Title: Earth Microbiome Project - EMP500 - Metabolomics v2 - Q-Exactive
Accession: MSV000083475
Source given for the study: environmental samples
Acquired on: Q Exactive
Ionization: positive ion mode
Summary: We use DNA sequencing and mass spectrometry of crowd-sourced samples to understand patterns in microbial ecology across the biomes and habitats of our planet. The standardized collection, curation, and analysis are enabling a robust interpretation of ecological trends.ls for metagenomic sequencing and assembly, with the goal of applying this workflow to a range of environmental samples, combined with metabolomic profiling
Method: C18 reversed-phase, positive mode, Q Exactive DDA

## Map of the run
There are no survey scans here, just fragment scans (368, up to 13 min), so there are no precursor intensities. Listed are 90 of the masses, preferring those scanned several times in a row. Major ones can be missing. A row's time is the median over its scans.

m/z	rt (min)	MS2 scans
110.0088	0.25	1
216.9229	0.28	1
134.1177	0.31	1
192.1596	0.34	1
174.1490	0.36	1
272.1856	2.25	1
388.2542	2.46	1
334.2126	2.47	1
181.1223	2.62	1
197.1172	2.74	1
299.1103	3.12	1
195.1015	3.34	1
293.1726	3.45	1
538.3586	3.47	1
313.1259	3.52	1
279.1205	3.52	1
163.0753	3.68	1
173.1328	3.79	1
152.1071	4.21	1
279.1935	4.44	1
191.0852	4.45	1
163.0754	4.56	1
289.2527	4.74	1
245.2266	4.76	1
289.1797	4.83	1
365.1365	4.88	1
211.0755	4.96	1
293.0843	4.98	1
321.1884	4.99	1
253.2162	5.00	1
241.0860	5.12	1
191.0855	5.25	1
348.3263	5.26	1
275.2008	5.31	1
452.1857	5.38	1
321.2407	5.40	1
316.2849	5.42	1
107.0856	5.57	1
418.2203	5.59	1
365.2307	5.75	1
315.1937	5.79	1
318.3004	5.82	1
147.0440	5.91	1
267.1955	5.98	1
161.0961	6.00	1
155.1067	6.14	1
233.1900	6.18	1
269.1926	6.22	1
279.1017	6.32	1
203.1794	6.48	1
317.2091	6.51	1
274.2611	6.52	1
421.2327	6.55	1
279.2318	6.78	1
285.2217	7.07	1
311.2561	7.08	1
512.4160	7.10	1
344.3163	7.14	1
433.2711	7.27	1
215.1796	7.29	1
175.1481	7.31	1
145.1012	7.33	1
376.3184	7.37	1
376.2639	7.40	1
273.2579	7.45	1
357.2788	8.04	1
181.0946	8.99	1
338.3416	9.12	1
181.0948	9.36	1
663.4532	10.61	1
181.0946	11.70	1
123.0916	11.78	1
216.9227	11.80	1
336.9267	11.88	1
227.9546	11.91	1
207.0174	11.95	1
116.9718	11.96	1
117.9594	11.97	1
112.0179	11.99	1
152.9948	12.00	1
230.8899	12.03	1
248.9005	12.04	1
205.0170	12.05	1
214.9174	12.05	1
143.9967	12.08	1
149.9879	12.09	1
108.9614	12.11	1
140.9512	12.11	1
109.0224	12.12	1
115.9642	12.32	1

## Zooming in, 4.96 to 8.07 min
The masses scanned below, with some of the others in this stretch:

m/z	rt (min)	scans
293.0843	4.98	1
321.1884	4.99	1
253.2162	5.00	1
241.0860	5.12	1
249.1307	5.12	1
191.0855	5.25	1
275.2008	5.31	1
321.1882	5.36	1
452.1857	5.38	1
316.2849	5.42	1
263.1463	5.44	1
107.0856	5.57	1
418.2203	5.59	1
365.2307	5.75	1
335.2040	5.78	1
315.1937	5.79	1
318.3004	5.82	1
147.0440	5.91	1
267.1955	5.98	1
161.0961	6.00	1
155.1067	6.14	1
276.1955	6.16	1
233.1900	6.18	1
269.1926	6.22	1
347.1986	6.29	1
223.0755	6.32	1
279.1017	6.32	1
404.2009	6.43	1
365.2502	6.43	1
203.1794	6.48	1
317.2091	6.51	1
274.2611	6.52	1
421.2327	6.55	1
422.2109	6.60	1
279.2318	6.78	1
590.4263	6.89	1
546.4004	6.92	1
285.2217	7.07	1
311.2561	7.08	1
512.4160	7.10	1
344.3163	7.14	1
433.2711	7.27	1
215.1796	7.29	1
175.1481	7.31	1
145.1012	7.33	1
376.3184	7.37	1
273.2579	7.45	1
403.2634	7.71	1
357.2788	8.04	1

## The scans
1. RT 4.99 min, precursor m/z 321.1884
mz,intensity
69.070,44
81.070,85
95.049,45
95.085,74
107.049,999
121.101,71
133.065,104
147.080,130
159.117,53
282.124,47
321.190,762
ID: Ion formula probably C19H29O2S+.
Peak assignments: 69.070 C5H9+; 81.070 C6H9+; 95.049 C6H7O+; 95.085 C7H11+; 107.049 C7H7O+; 121.101 C9H13+; 133.065 C9H9O+ (C10H20OS lost); 147.080 C10H11O+ (C9H18OS lost); 159.117 C12H15+ (C7H14O2S lost); 321.190 C19H29O2S+ (precursor)

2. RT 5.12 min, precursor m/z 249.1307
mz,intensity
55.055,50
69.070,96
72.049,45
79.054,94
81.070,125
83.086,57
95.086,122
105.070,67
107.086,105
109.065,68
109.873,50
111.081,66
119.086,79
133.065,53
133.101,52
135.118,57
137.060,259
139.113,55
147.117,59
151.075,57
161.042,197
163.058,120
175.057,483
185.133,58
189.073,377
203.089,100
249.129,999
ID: Ion formula probably C15H21OS+.
Peak assignments: 55.055 C4H7+ (C11H14OS lost); 69.070 C5H9+ (C10H12OS lost); 79.054 C6H7+ (C9H14OS lost); 81.070 C6H9+ (C9H12OS lost); 83.086 C6H11+ (C9H10OS lost); 95.086 C7H11+ (C8H10OS lost); 105.070 C8H9+ (C7H12OS lost); 107.086 C8H11+ (C7H10OS lost); 109.065 C7H9O+ (C8H12S lost); 111.081 C7H11O+ (C8H10S lost); 119.086 C9H11+ (C6H10OS lost); 133.065 C9H9O+ (C6H12S lost); 133.101 C10H13+ (C5H8OS lost); 135.118 C10H15+ (C5H6OS lost); 147.117 C11H15+ (C4H6OS lost); 161.042 C10H9S+ (C5H12O lost); 163.058 C10H11S+ (C5H10O lost); 175.057 C11H11S+ (C4H10O lost); 185.133 C14H17+ (CH4OS lost); 189.073 C12H13S+ (C3H8O lost); 203.089 C13H15S+ (C2H6O lost); 249.129 C15H21OS+ (precursor)

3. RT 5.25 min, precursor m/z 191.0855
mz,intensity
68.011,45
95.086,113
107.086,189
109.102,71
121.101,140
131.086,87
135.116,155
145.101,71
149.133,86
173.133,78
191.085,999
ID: Ion formula probably C15H11+. May be an in-source fragment.

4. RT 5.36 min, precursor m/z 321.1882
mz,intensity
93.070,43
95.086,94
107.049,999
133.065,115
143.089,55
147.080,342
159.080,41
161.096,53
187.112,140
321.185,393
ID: Ion formula probably C19H29O2S+.
Peak assignments: 93.070 C7H9+; 95.086 C7H11+; 107.049 C7H7O+; 133.065 C9H9O+ (C10H20OS lost); 143.089 C8H15S+ (C11H14O2 lost); 147.080 C10H11O+ (C9H18OS lost); 159.080 C11H11O+ (C8H18OS lost); 161.096 C11H13O+ (C8H16OS lost); 187.112 C13H15O+ (C6H14OS lost); 321.185 C19H29O2S+ (precursor)

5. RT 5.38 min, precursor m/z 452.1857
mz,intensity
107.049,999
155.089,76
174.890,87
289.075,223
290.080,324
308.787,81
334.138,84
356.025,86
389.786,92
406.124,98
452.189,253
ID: By mass alone: 107.049 C7H7O+. Tentative formulas, best first: C21H30N3O6S+ 0.21.

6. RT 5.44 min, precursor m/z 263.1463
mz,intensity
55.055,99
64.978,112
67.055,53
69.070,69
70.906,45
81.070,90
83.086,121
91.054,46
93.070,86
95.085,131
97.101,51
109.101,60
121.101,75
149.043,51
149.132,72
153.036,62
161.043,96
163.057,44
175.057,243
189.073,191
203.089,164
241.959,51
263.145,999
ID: Tentative formulas, best first: C16H23OS+ 0.66. Under C16H23OS+: assigned product ions: 203.089 C13H15S+, 189.073 C12H13S+, 175.057 C11H11S+, 163.057 C10H11S+, 161.043 C10H9S+, 153.036 C8H9OS+, 149.132 C11H17+, 149.043 C9H9S+, 121.101 C9H13+, 109.101 C8H13+, 97.101 C7H13+, 95.085 C7H11+, 93.070 C7H9+, 91.054 C7H7+, 83.086 C6H11+, 81.070 C6H9+, 69.070 C5H9+, 67.055 C5H7+, 55.055 C4H7+.

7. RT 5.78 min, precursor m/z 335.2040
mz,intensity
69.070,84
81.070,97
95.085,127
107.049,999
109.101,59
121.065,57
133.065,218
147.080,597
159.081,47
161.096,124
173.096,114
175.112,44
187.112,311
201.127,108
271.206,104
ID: By mass alone: 121.065 C8H9O+, 109.101 C8H13+, 107.049 C7H7O+, 95.085 C7H11+, 81.070 C6H9+, 69.070 C5H9+. Tentative formulas, best first: C20H31O2S+ 0.49.

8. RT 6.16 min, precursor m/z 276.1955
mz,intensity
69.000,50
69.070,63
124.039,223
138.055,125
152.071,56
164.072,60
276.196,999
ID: Likely formula C17H25NO2 ([M+H]+, ion C17H26NO2+).
Chance of each structure for C17H25NO2 [M+H]+: CCC1Oc2cc[nH]c(=O)c2C2C(C)CC(C)CC12C, p=0.13; CC1CC(C)C2c3c(ccn(O)c3=O)CC(C)C2(C)C1, p=0.09; none of these, p=0.78
Peak assignments: 69.070 C5H9+; 124.039 C6H6NO2+ (C11H20 lost); 138.055 C7H8NO2+ (C10H18 lost); 152.071 C8H10NO2+ (C9H16 lost); 276.196 C17H26NO2+ (precursor)

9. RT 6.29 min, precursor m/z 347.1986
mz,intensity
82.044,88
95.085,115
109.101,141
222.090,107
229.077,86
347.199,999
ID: Ion formula probably C19H32KO3+. This ion alone may not settle the call.

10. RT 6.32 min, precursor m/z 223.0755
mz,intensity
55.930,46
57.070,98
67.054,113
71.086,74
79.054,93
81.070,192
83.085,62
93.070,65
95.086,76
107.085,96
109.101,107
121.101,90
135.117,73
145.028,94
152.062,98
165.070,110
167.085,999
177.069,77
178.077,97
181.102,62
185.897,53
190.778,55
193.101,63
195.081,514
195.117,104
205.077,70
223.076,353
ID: The ion is C15H11O2+.
Peak assignments: 145.028 C9H5O2+ (C6H6 lost); 165.070 C13H9+ (C2H2O2 lost); 167.085 C13H11+ (C2O2 lost); 195.081 C14H11O+ (CO lost); 223.076 C15H11O2+ (precursor)

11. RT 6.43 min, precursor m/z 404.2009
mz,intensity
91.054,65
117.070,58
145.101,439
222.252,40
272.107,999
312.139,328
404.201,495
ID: Likely formula C29H25NO ([M+H]+, ion C29H26NO+). Likely class: Benzofurans.
Peak assignments: 91.054 C7H7+; 117.070 C9H9+; 145.101 C11H13+; 272.107 C19H14NO+ (C10H12 lost); 312.139 C22H18NO+ (C7H8 lost); 404.201 C29H26NO+ (precursor)

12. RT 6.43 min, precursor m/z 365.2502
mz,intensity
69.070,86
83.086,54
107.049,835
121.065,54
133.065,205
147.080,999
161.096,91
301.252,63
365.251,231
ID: By mass alone: 121.065 C8H9O+, 107.049 C7H7O+, 83.086 C6H11+, 69.070 C5H9+. Tentative formulas, best first: C22H37O2S+ 0.19.

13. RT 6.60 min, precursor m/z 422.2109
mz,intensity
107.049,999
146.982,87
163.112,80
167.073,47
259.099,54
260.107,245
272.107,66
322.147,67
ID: Tentative formulas, best first: C21H32N3O4S+ 0.62; C29H28NO2+ 0.38. If right, neutral C21H31N3O4S, [M+H]+. Under C21H32N3O4S+: assigned product ions: 322.147 C17H24NO3S+, 272.107 C11H18N3O3S+, 167.073 C6H15O3S+, 163.112 C11H15O+, 107.049 C7H7O+.

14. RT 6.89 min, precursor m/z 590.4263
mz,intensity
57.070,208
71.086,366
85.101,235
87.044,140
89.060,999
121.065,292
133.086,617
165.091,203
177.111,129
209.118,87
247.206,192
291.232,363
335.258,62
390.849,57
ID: Likely formula C31H56O9 ([M+NH4]+, ion C31H60NO9+). Likely class: Phenol ethers.
Chance of each structure for C31H56O9 [M+NH4]+: CCCCCCCCCc1ccc(OCCOCCOCCOCCOCCOCCOCCOCCO)cc1, p=0.42; CCCCCCC(C)(C)c1ccc(OCCOCCOCCOCCOCCOCCOCCOCCO)cc1, p=0.07; CCC(C)CCC(CC)c1ccc(OCCOCCOCCOCCOCCOCCOCCOCCO)cc1, p=0.03; none of these, p=0.48
Peak assignments: 57.070 C4H9+; 71.086 C5H11+; 85.101 C6H13+; 87.044 C4H7O2+; 121.065 C8H9O+; 165.091 C10H13O2+; 209.118 C12H17O3+; 247.206 C17H27O+; 291.232 C19H31O2+

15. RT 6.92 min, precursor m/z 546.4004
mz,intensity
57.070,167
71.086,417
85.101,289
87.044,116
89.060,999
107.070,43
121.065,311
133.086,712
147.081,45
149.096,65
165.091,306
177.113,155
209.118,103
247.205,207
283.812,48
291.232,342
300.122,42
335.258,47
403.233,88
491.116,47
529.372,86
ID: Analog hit: Nonoxynol-9 | CCCCCCCCCc1ccc(OCCOCCOCCOCCOCCOCCOCCOCCOCCO)cc1 | [M+NH4]+ | delta -88.0524 | -C4H8O2. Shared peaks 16, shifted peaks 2. That gives C29H52O8 ([M+NH4]+).
Peak assignments: 57.070 C4H9+; 71.086 C5H11+; 85.101 C6H13+; 87.044 C4H7O2+; 107.070 C4H11O3+; 121.065 C8H9O+; 149.096 C10H13O+; 165.091 C10H13O2+; 209.118 C12H17O3+; 247.205 C17H27O+; 291.232 C19H31O2+; 403.233 C20H35O8+ (C9H21N lost); 529.372 C29H53O8+ (NH3 lost)

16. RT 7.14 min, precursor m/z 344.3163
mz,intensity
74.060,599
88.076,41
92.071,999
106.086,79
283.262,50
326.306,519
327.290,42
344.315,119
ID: Likely formula C20H41NO3 ([M+H]+, ion C20H42NO3+).
Peak assignments: 74.060 C3H8NO+; 88.076 C4H10NO+; 92.071 C3H10NO2+; 106.086 C4H12NO2+; 326.306 C20H40NO2+ (H2O lost); 327.290 C20H39O3+ (NH3 lost); 344.315 C20H42NO3+ (precursor)

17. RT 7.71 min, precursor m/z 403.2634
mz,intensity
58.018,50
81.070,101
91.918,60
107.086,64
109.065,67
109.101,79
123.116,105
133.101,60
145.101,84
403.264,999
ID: Ion formula probably C28H35O2+.
Peak assignments: 81.070 C6H9+; 107.086 C8H11+; 109.065 C7H9O+; 109.101 C8H13+; 123.116 C9H15+; 133.101 C10H13+; 145.101 C11H13+; 403.264 C28H35O2+ (precursor)

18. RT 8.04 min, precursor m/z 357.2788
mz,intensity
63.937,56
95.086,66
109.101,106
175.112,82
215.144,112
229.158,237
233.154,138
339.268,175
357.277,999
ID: The ion is C24H37O2+.
Peak assignments: 95.086 C7H11+; 109.101 C8H13+; 175.112 C12H15O+ (C12H22O lost); 215.144 C15H19O+ (C9H18O lost); 229.158 C16H21O+ (C8H16O lost); 233.154 C15H21O2+ (C9H16 lost); 339.268 C24H35O+ (H2O lost); 357.277 C24H37O2+ (precursor)

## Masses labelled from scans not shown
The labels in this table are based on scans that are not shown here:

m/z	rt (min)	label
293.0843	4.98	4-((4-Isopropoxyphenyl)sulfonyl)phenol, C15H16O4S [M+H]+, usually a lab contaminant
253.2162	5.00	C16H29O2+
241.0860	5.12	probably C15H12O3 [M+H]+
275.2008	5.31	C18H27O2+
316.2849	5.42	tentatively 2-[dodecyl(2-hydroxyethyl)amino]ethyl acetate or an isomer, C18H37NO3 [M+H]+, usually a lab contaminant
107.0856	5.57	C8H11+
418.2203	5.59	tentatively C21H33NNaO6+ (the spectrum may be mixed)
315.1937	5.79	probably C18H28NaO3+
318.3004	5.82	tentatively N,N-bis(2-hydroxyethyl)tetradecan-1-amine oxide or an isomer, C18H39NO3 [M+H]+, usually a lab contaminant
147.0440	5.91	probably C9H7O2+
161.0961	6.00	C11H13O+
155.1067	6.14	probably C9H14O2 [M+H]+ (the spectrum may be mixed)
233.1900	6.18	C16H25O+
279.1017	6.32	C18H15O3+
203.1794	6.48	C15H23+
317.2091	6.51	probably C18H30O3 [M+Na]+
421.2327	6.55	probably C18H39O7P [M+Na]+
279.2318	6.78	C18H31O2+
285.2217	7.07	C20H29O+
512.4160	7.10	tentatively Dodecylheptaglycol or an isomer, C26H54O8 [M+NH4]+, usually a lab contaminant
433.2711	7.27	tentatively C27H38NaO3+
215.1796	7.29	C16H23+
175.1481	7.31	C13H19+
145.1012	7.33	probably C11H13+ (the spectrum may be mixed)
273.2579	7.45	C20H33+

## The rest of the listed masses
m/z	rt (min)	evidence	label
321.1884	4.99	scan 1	tentatively C19H29O2S+
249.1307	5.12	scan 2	tentatively C15H21OS+
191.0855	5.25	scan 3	tentatively C15H11+
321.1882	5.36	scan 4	tentatively C19H29O2S+
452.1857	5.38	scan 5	unassigned
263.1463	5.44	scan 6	unassigned
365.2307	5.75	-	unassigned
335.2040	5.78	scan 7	unassigned
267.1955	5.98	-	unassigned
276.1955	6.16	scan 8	probably C17H25NO2 [M+H]+
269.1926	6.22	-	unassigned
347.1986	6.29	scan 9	tentatively C19H32KO3+
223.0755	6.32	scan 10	C15H11O2+
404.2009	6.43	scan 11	probably C29H25NO [M+H]+
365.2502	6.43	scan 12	unassigned
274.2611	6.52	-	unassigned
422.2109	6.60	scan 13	unassigned
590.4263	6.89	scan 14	probably C31H56O9 [M+NH4]+
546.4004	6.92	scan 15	probably C29H52O8 [M+NH4]+
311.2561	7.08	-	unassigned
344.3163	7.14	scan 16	probably C20H41NO3 [M+H]+
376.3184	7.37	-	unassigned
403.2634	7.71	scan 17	tentatively C28H35O2+
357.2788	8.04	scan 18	C24H37O2+